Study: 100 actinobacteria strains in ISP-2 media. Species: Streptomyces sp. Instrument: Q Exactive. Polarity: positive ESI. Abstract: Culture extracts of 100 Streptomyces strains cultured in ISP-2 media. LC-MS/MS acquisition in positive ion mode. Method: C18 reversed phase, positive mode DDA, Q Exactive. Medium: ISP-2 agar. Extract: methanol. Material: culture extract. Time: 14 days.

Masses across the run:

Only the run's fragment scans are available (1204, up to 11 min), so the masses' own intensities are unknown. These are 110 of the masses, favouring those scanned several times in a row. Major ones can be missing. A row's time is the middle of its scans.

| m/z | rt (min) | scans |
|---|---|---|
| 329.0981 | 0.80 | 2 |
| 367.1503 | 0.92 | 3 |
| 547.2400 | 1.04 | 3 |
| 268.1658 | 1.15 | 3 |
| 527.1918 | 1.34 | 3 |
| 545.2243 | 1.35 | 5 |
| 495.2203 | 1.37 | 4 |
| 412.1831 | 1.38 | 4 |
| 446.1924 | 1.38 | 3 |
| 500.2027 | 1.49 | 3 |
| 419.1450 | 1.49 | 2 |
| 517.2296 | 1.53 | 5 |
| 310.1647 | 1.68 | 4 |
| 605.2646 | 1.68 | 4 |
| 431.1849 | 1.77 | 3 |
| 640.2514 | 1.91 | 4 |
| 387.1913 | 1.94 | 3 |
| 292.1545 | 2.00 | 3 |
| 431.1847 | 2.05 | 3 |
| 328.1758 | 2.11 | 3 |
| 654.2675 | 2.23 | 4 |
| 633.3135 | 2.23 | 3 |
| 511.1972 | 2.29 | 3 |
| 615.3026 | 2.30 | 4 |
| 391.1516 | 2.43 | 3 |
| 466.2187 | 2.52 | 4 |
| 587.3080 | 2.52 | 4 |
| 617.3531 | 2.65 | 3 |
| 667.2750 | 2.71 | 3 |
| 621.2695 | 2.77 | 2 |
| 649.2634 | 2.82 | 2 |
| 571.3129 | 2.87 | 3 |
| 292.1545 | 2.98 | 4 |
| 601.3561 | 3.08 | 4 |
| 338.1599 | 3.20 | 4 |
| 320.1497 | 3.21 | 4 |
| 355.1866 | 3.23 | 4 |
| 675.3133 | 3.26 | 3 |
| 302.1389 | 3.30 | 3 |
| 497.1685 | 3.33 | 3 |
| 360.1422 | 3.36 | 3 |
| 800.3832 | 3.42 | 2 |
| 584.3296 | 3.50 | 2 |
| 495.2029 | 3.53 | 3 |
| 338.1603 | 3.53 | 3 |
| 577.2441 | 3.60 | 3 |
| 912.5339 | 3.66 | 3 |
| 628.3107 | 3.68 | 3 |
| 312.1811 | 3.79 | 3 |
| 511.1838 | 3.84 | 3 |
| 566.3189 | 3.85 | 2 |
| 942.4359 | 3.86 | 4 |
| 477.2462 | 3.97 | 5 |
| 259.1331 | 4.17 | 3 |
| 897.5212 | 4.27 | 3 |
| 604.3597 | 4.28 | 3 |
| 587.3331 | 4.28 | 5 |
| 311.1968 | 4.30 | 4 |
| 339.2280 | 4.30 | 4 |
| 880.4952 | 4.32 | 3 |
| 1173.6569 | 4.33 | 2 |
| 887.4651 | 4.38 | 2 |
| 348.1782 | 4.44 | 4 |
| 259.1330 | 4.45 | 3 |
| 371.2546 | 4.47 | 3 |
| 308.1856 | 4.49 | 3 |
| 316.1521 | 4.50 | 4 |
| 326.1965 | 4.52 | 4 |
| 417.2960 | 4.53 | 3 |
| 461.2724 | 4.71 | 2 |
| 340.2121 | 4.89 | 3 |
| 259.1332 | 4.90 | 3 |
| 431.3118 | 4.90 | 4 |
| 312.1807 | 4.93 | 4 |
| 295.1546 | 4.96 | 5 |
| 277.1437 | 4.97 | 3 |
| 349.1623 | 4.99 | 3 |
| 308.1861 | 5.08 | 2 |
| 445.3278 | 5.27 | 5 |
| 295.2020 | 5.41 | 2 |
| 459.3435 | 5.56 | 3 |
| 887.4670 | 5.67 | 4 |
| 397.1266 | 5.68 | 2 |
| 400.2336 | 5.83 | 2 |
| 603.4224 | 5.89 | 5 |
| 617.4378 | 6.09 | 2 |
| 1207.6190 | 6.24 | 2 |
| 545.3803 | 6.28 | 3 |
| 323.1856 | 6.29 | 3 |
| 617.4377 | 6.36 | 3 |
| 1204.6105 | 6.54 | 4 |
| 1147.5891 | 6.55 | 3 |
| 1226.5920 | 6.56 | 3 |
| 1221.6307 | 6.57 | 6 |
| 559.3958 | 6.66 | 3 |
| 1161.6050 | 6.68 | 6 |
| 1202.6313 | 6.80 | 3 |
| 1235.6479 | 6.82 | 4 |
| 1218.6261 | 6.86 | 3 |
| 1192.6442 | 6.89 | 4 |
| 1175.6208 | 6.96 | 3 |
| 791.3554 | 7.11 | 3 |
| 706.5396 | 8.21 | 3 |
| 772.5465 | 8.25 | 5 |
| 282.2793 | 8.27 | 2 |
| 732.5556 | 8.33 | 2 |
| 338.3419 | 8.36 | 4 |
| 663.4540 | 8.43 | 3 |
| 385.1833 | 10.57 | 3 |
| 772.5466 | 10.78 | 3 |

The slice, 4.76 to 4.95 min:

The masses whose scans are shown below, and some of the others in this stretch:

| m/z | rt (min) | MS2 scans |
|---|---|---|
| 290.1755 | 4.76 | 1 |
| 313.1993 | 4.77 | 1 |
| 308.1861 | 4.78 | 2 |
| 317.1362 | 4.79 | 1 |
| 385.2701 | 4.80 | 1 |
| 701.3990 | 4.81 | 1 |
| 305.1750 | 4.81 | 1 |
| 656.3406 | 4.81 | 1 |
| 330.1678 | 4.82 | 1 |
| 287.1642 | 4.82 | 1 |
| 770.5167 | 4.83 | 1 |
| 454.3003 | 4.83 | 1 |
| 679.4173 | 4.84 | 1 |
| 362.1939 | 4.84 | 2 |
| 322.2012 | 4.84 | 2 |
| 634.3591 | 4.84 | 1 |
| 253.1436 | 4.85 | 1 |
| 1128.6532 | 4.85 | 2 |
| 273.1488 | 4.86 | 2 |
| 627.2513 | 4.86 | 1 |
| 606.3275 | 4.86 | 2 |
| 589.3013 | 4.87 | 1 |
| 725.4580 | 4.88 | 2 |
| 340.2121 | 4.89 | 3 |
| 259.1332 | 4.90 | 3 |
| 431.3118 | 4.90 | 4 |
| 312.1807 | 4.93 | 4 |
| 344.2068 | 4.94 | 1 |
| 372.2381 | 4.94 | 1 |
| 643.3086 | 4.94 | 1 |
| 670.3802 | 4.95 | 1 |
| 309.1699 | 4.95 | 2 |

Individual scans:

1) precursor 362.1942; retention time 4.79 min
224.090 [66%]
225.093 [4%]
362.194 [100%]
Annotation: Best ion formula, uncertain: C18H29NNaO5+. This scan alone may not settle the call. Estimated probability 0.77.
Assigned peaks:
m/z 362.194 C18H29NNaO5+ (precursor)
m/z 224.090 C9H15NNaO4+

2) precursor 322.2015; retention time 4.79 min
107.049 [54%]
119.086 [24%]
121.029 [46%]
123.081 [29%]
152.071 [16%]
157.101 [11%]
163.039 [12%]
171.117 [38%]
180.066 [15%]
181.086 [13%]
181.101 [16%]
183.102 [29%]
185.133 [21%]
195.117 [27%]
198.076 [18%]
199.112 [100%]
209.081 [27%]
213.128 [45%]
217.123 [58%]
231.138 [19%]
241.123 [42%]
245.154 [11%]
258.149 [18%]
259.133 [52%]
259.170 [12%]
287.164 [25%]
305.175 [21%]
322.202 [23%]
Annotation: C18H28NO4+; most likely C18H27NO4 as [M+H]+. No structure assigned. Estimated probability 0.76.
Possible structures for C18H27NO4 [M+H]+ (probability):
C=CC(C)=CC(C)C(=O)C=CCC(CC(N)=O)CC(=O)OCC (in silico) (10%)
none of these (90%)
Assigned peaks:
m/z 322.202 C18H28NO4+ (precursor)
m/z 305.175 C18H25O4+
m/z 287.164 C18H23O3+
m/z 259.170 C17H23O2+
m/z 259.133 C16H19O3+
m/z 258.149 C16H20NO2+
m/z 245.154 C16H21O2+
m/z 241.123 C16H17O2+
m/z 231.138 C15H19O2+
m/z 217.123 C14H17O2+
m/z 213.128 C15H17O+
m/z 209.081 C11H13O4+
m/z 198.076 C9H12NO4+
m/z 195.117 C15H15+
m/z 185.133 C14H17+
m/z 183.102 C10H15O3+
m/z 181.086 C10H13O3+
m/z 180.066 C9H10NO3+
m/z 171.117 C13H15+
m/z 163.039 C9H7O3+
m/z 157.101 C12H13+
m/z 152.071 C8H10NO2+
m/z 123.081 C8H11O+
m/z 121.029 C7H5O2+
m/z 119.086 C9H11+
m/z 107.049 C7H7O+

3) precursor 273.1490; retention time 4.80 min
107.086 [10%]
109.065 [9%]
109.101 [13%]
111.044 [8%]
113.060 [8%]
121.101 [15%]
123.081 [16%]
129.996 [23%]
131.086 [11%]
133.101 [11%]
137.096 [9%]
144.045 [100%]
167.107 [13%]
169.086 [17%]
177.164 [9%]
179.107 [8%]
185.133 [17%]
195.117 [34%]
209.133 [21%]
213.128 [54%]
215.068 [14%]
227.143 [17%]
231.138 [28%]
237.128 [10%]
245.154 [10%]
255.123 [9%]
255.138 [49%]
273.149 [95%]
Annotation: Ion formula C17H21O3+; adduct and structure open. Estimated probability 0.96.
Assigned peaks:
m/z 273.149 C17H21O3+ (precursor)
m/z 255.138 C17H19O2+
m/z 245.154 C16H21O2+
m/z 237.128 C17H17O+
m/z 231.138 C15H19O2+
m/z 227.143 C16H19O+
m/z 213.128 C15H17O+
m/z 209.133 C16H17+
m/z 195.117 C15H15+
m/z 185.133 C14H17+
m/z 179.107 C11H15O2+
m/z 169.086 C9H13O3+
m/z 167.107 C10H15O2+
m/z 137.096 C9H13O+
m/z 133.101 C10H13+
m/z 131.086 C10H11+
m/z 123.081 C8H11O+
m/z 121.101 C9H13+
m/z 113.060 C6H9O2+
m/z 111.044 C6H7O2+
m/z 109.101 C8H13+
m/z 109.065 C7H9O+
m/z 107.086 C8H11+

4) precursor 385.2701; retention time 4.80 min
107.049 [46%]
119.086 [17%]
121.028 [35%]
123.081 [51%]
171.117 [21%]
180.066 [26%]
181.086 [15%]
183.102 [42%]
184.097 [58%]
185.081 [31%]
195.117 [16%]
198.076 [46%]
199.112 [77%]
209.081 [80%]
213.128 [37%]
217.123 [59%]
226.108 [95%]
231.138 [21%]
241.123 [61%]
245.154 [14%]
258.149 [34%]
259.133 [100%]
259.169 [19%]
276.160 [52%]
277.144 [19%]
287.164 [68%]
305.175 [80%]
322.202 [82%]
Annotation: Fragments with one fitting formula: 171.117 C13H15+, 119.086 C9H11+, 107.049 C7H7O+. No confident formula. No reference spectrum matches.

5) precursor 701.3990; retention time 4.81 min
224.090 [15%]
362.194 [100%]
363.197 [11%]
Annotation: Best ion formula, uncertain: C36H58N2NaO10+. Estimated probability 0.59. Likely class: Benzene and substituted derivatives.
Assigned peaks:
m/z 362.194 C18H29NNaO5+
m/z 224.090 C9H15NNaO4+

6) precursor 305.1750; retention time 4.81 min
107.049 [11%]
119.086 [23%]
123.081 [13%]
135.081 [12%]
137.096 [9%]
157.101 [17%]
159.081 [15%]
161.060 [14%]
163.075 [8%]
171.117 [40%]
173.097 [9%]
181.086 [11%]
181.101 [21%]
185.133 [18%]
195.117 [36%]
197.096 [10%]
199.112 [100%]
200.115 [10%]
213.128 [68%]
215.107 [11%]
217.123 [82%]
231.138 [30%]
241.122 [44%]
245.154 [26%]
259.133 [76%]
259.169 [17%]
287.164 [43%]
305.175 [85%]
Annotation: Appears at about the same time as scan 2, and together they fit one molecule, C18H27NO4, as [M+H]+ there and [M+H-NH3]+ here. That would make the ion C18H25O4+.
Assigned peaks:
m/z 305.175 C18H25O4+ (precursor)
m/z 287.164 C18H23O3+
m/z 259.169 C17H23O2+
m/z 259.133 C16H19O3+
m/z 245.154 C16H21O2+
m/z 241.122 C16H17O2+
m/z 231.138 C15H19O2+
m/z 217.123 C14H17O2+
m/z 215.107 C14H15O2+
m/z 213.128 C15H17O+
m/z 199.112 C14H15O+
m/z 195.117 C15H15+
m/z 185.133 C14H17+
m/z 181.086 C10H13O3+
m/z 173.097 C12H13O+
m/z 171.117 C13H15+
m/z 163.075 C10H11O2+
m/z 161.060 C10H9O2+
m/z 159.081 C11H11O+
m/z 157.101 C12H13+
m/z 137.096 C9H13O+
m/z 135.081 C9H11O+
m/z 123.081 C8H11O+
m/z 119.086 C9H11+
m/z 107.049 C7H7O+

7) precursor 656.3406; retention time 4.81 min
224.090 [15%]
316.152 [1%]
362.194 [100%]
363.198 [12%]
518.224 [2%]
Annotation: Best ion formula, uncertain: C34H51NNaO10+. This ion alone may not settle the call. Estimated probability 0.81.
Assigned peaks:
m/z 362.194 C18H29NNaO5+
m/z 224.090 C9H15NNaO4+

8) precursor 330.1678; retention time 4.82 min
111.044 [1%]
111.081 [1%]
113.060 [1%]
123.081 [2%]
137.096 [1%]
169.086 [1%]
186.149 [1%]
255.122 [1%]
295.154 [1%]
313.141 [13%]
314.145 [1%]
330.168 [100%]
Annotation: C17H25NNaO4+; most likely C17H25NO4 as [M+Na]+. No structure assigned. This ion alone may not settle the call. Estimated probability 0.80.
Assigned peaks:
m/z 330.168 C17H25NNaO4+ (precursor)
m/z 313.141 C17H22NaO4+
m/z 186.149 C10H20NO2+
m/z 169.086 C9H13O3+
m/z 137.096 C9H13O+
m/z 123.081 C8H11O+
m/z 113.060 C6H9O2+
m/z 111.081 C7H11O+
m/z 111.044 C6H7O2+

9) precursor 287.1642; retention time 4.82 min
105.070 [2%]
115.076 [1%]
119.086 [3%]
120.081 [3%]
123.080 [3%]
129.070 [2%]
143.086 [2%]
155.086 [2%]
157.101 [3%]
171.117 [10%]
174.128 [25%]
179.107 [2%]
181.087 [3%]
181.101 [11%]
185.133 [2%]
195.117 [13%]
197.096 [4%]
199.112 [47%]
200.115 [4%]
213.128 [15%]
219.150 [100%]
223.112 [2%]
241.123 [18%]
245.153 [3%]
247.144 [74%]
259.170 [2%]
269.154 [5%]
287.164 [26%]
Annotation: C18H23O3+; most likely C18H22O3 as [M+H]+. No structure assigned. Some main peaks are unassigned, so the spectrum may be mixed.

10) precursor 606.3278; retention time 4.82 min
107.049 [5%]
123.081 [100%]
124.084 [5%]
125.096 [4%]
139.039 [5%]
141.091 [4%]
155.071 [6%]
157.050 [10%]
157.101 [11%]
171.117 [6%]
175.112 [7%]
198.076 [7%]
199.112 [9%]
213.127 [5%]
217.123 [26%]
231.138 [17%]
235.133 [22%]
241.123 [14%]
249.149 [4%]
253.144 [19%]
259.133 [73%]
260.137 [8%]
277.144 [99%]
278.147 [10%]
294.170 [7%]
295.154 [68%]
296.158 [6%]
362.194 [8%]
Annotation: Best ion formula, uncertain: C32H48NO10+. This ion alone may not settle the call. Estimated probability 0.88.
Assigned peaks:
m/z 295.154 C16H23O5+
m/z 294.170 C16H24NO4+
m/z 277.144 C16H21O4+
m/z 259.133 C16H19O3+
m/z 253.144 C14H21O4+
m/z 249.149 C15H21O3+
m/z 241.123 C16H17O2+
m/z 235.133 C14H19O3+
m/z 231.138 C15H19O2+
m/z 217.123 C14H17O2+
m/z 213.127 C15H17O+
m/z 199.112 C14H15O+
m/z 198.076 C9H12NO4+
m/z 175.112 C12H15O+
m/z 171.117 C13H15+
m/z 157.101 C12H13+
m/z 157.050 C7H9O4+
m/z 155.071 C8H11O3+
m/z 141.091 C8H13O2+
m/z 139.039 C7H7O3+
m/z 123.081 C8H11O+
m/z 107.049 C7H7O+

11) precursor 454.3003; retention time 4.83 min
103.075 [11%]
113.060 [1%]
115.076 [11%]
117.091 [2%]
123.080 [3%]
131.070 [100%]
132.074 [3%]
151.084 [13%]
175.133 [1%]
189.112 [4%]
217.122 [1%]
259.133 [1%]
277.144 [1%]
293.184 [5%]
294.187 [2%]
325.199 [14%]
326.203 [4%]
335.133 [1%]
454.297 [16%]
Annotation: Best ion formula, uncertain: C21H44NO9+. Estimated probability 0.66.
Assigned peaks:
m/z 454.297 C21H44NO9+ (precursor)
m/z 131.070 C6H11O3+
m/z 115.076 C6H11O2+
m/z 103.075 C5H11O2+

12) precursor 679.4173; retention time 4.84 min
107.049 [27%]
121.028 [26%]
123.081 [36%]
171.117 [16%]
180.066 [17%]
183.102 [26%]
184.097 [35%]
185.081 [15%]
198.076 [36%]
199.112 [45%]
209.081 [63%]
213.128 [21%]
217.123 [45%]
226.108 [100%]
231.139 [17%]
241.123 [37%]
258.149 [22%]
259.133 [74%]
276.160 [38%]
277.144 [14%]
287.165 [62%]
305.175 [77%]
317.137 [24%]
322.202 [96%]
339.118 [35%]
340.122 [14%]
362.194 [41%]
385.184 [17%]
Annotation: Best ion formula, uncertain: C36H59N2O10+. Estimated probability 0.53.
Assigned peaks:
m/z 385.184 C19H29O8+
m/z 322.202 C18H28NO4+
m/z 305.175 C18H25O4+
m/z 287.165 C18H23O3+
m/z 277.144 C16H21O4+
m/z 276.160 C16H22NO3+
m/z 259.133 C16H19O3+
m/z 258.149 C16H20NO2+
m/z 241.123 C16H17O2+
m/z 231.139 C15H19O2+
m/z 226.108 C11H16NO4+
m/z 217.123 C14H17O2+
m/z 213.128 C15H17O+
m/z 209.081 C11H13O4+
m/z 199.112 C14H15O+
m/z 198.076 C9H12NO4+
m/z 185.081 C9H13O4+
m/z 184.097 C9H14NO3+
m/z 183.102 C10H15O3+
m/z 180.066 C9H10NO3+
m/z 171.117 C13H15+
m/z 123.081 C8H11O+
m/z 121.028 C7H5O2+
m/z 107.049 C7H7O+

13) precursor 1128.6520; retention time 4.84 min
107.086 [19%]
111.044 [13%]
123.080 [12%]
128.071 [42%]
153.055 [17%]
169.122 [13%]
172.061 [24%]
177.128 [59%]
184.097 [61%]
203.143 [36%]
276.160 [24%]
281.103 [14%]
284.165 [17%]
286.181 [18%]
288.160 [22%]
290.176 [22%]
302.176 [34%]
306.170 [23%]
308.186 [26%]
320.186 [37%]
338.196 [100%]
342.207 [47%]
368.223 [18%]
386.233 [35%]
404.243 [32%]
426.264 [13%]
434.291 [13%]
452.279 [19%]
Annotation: Fragments with one fitting formula: 153.055 C8H9O3+, 128.071 C6H10NO2+, 107.086 C8H11+. No confident formula. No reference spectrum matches.

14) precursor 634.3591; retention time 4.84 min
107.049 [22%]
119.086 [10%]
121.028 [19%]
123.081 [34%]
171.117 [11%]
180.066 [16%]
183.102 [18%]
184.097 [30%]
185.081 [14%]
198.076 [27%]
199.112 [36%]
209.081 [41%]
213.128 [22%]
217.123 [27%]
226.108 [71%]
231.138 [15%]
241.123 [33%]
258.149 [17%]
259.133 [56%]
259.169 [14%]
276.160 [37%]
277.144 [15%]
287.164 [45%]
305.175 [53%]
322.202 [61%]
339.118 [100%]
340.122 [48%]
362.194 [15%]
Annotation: Best ion formula, uncertain: C34H52NO10+. Estimated probability 0.84.
Assigned peaks:
m/z 339.118 C27H15+
m/z 322.202 C18H28NO4+
m/z 305.175 C18H25O4+
m/z 287.164 C18H23O3+
m/z 277.144 C16H21O4+
m/z 276.160 C16H22NO3+
m/z 259.169 C17H23O2+
m/z 259.133 C16H19O3+
m/z 258.149 C16H20NO2+
m/z 241.123 C16H17O2+
m/z 231.138 C15H19O2+
m/z 226.108 C11H16NO4+
m/z 217.123 C14H17O2+
m/z 213.128 C15H17O+
m/z 209.081 C11H13O4+
m/z 199.112 C14H15O+
m/z 198.076 C9H12NO4+
m/z 185.081 C9H13O4+
m/z 184.097 C9H14NO3+
m/z 183.102 C10H15O3+
m/z 180.066 C9H10NO3+
m/z 171.117 C13H15+
m/z 123.081 C8H11O+
m/z 121.028 C7H5O2+
m/z 119.086 C9H11+
m/z 107.049 C7H7O+

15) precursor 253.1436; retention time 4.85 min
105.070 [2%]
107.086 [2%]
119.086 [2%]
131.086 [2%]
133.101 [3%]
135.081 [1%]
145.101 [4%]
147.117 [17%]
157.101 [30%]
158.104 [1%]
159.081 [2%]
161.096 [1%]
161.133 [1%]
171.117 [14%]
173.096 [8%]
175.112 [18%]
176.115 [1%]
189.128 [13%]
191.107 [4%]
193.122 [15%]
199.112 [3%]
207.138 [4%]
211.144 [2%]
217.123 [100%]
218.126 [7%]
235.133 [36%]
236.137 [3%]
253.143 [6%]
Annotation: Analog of 10,12-dihydroxy-9-methyl-4,13-dimethylene-6-oxatricyclo[7.4.0.0<3,7>]tridecan- 5-one (C=C1C(=O)OC2CC3(C)C(O)CC(O)C(=C)C3CC12); mass difference -12.0000, -C. That gives C14H20O4 ([M+H]+). The formula is firmer than the structure.
Assigned peaks:
m/z 253.143 C14H21O4+ (precursor)
m/z 235.133 C14H19O3+
m/z 217.123 C14H17O2+
m/z 207.138 C13H19O2+
m/z 199.112 C14H15O+
m/z 193.122 C12H17O2+
m/z 191.107 C12H15O2+
m/z 189.128 C13H17O+
m/z 175.112 C12H15O+
m/z 171.117 C13H15+
m/z 157.101 C12H13+
m/z 147.117 C11H15+
m/z 145.101 C11H13+
m/z 131.086 C10H11+
m/z 119.086 C9H11+
m/z 105.070 C8H9+

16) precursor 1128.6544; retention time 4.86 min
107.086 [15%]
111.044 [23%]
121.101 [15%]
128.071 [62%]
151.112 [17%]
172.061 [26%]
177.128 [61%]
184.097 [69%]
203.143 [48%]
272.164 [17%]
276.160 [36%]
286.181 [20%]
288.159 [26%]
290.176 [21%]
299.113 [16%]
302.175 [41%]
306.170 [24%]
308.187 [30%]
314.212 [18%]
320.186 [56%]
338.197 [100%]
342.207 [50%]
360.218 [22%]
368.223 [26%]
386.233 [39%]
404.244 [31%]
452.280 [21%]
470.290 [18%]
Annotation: Fragments with one fitting formula: 151.112 C10H15O+, 128.071 C6H10NO2+, 121.101 C9H13+, 107.086 C8H11+. No confident formula. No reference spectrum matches.

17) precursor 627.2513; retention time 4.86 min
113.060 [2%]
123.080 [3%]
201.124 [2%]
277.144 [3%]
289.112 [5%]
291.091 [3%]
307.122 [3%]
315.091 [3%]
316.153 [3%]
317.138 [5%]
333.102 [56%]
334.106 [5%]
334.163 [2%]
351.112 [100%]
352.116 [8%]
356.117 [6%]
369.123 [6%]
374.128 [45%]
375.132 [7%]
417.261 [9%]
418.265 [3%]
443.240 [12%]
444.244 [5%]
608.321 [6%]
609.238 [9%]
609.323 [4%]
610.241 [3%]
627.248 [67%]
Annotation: Candidate ion formulas, none certain: C27H39N4O13+ 0.16. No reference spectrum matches.

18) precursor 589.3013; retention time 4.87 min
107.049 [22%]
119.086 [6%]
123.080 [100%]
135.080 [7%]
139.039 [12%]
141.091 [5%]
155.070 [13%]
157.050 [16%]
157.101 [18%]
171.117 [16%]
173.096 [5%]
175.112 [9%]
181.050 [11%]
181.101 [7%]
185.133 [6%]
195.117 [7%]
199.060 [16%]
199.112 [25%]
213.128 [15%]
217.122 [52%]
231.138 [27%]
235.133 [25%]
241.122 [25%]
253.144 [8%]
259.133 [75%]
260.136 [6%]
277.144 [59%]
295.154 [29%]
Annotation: Ion formula C32H45O10+; adduct and structure open. Estimated probability 0.95.
Assigned peaks:
m/z 295.154 C16H23O5+
m/z 277.144 C16H21O4+
m/z 259.133 C16H19O3+
m/z 253.144 C14H21O4+
m/z 241.122 C16H17O2+
m/z 235.133 C14H19O3+
m/z 231.138 C15H19O2+
m/z 217.122 C14H17O2+
m/z 213.128 C15H17O+
m/z 199.112 C14H15O+
m/z 199.060 C9H11O5+
m/z 195.117 C15H15+
m/z 185.133 C14H17+
m/z 181.101 C14H13+
m/z 181.050 C9H9O4+
m/z 175.112 C12H15O+
m/z 173.096 C12H13O+
m/z 171.117 C13H15+
m/z 157.101 C12H13+
m/z 157.050 C7H9O4+
m/z 155.070 C8H11O3+
m/z 141.091 C8H13O2+
m/z 139.039 C7H7O3+
m/z 135.080 C9H11O+
m/z 123.080 C8H11O+
m/z 119.086 C9H11+
m/z 107.049 C7H7O+

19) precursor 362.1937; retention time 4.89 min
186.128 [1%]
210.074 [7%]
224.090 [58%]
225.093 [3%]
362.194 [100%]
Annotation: Best ion formula, uncertain: C18H29NNaO5+. Estimated probability 0.79.
Assigned peaks:
m/z 362.194 C18H29NNaO5+ (precursor)
m/z 224.090 C9H15NNaO4+
m/z 210.074 C8H13NNaO4+

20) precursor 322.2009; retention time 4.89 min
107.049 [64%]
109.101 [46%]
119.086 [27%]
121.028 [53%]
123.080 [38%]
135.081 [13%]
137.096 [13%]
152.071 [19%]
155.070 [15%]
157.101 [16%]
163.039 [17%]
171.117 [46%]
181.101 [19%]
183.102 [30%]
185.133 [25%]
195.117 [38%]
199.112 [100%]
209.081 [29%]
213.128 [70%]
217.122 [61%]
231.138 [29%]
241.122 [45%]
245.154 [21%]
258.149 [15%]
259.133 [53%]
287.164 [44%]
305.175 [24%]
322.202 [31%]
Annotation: C18H28NO4+; most likely C18H27NO4 as [M+H]+. No structure assigned. Estimated probability 0.76.
Possible structures for C18H27NO4 [M+H]+ (probability):
C=CC(C)=CC(C)C(=O)C=CCC(CC(N)=O)CC(=O)OCC (in silico) (10%)
none of these (90%)
Assigned peaks:
m/z 322.202 C18H28NO4+ (precursor)
m/z 305.175 C18H25O4+
m/z 287.164 C18H23O3+
m/z 259.133 C16H19O3+
m/z 258.149 C16H20NO2+
m/z 245.154 C16H21O2+
m/z 241.122 C16H17O2+
m/z 231.138 C15H19O2+
m/z 217.122 C14H17O2+
m/z 213.128 C15H17O+
m/z 209.081 C11H13O4+
m/z 195.117 C15H15+
m/z 185.133 C14H17+
m/z 183.102 C10H15O3+
m/z 171.117 C13H15+
m/z 163.039 C9H7O3+
m/z 157.101 C12H13+
m/z 155.070 C8H11O3+
m/z 152.071 C8H10NO2+
m/z 137.096 C9H13O+
m/z 135.081 C9H11O+
m/z 123.080 C8H11O+
m/z 121.028 C7H5O2+
m/z 119.086 C9H11+
m/z 109.101 C8H13+
m/z 107.049 C7H7O+

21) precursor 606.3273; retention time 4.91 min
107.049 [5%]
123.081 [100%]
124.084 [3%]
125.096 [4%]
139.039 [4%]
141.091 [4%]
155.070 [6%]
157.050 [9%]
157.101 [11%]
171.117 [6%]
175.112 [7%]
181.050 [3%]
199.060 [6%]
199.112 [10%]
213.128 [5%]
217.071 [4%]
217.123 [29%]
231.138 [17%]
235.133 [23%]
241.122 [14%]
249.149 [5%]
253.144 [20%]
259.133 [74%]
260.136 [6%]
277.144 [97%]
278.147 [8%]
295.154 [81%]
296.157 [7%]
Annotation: Best ion formula, uncertain: C32H48NO10+. This ion alone may not settle the call. Estimated probability 0.88.
Assigned peaks:
m/z 295.154 C16H23O5+
m/z 277.144 C16H21O4+
m/z 259.133 C16H19O3+
m/z 253.144 C14H21O4+
m/z 249.149 C15H21O3+
m/z 241.122 C16H17O2+
m/z 235.133 C14H19O3+
m/z 231.138 C15H19O2+
m/z 217.123 C14H17O2+
m/z 217.071 C9H13O6+
m/z 213.128 C15H17O+
m/z 199.112 C14H15O+
m/z 199.060 C9H11O5+
m/z 175.112 C12H15O+
m/z 171.117 C13H15+
m/z 157.101 C12H13+
m/z 157.050 C7H9O4+
m/z 155.070 C8H11O3+
m/z 139.039 C7H7O3+
m/z 125.096 C8H13O+
m/z 123.081 C8H11O+
m/z 107.049 C7H7O+

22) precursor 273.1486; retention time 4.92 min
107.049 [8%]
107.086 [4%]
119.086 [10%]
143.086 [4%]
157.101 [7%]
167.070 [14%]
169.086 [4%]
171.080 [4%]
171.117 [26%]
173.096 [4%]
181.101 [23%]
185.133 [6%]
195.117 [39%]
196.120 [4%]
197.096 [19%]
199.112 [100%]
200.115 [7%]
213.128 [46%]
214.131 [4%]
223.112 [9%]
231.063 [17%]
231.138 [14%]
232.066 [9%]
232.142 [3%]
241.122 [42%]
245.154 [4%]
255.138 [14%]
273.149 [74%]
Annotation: Ion formula C17H21O3+; adduct and structure open. Estimated probability 1.00.
Assigned peaks:
m/z 273.149 C17H21O3+ (precursor)
m/z 255.138 C17H19O2+
m/z 241.122 C16H17O2+
m/z 231.138 C15H19O2+
m/z 223.112 C16H15O+
m/z 213.128 C15H17O+
m/z 199.112 C14H15O+
m/z 197.096 C14H13O+
m/z 195.117 C15H15+
m/z 185.133 C14H17+
m/z 181.101 C14H13+
m/z 171.117 C13H15+
m/z 167.070 C9H11O3+
m/z 157.101 C12H13+
m/z 143.086 C11H11+
m/z 119.086 C9H11+
m/z 107.049 C7H7O+

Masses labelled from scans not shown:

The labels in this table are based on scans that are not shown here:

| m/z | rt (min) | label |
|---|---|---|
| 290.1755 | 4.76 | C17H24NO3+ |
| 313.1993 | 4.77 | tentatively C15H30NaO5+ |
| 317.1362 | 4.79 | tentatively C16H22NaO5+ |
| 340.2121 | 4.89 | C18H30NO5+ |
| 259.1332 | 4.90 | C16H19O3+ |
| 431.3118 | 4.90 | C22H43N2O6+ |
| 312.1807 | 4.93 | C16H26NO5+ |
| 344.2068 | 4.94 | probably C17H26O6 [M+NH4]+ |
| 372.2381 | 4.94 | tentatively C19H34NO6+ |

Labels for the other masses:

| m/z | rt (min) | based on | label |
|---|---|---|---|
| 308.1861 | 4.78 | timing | probably [M+H]+ of the molecule that gives 330.1678 (C17H25NO4) |
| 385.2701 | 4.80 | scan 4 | unassigned |
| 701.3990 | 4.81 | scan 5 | tentatively C36H58N2NaO10+ |
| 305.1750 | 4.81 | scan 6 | C18H25O4+ |
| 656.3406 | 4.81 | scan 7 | tentatively C34H51NNaO10+ |
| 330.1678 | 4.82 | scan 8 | probably C17H25NO4 [M+Na]+ |
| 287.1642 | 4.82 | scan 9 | probably C18H22O3 [M+H]+ (the spectrum may be mixed) |
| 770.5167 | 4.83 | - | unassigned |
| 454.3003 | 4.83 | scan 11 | tentatively C21H44NO9+ |
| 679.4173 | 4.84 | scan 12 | tentatively C36H59N2O10+ |
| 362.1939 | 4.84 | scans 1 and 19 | tentatively C18H29NNaO5+ |
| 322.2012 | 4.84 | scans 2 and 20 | probably C18H27NO4 [M+H]+ |
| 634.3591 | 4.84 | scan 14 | tentatively C34H52NO10+ |
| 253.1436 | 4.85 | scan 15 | probably C14H20O4 [M+H]+ |
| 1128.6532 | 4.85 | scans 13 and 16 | unassigned |
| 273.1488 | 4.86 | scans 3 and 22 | C17H21O3+ |
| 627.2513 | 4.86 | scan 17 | unassigned |
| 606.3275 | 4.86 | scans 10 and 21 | tentatively C32H48NO10+ |
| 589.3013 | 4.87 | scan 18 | C32H45O10+ |
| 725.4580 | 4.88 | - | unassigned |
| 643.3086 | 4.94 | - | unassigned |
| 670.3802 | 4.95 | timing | probably [2M+NH4]+ of the molecule that gives 344.2068 (C17H26O6) |
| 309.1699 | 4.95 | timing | probably [M+H-H2O]+ of the molecule that gives 344.2068 (C17H26O6) |

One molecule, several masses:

- At 4.82 min, 2 masses probably come from one molecule, C17H25NO4: 330.1678 [M+Na]+ and 308.1861 [M+H]+.
- At 4.94 min, 3 masses probably come from one molecule, C17H26O6: 344.2068 [M+NH4]+, 309.1699 [M+H-H2O]+ and 670.3802 [2M+NH4]+.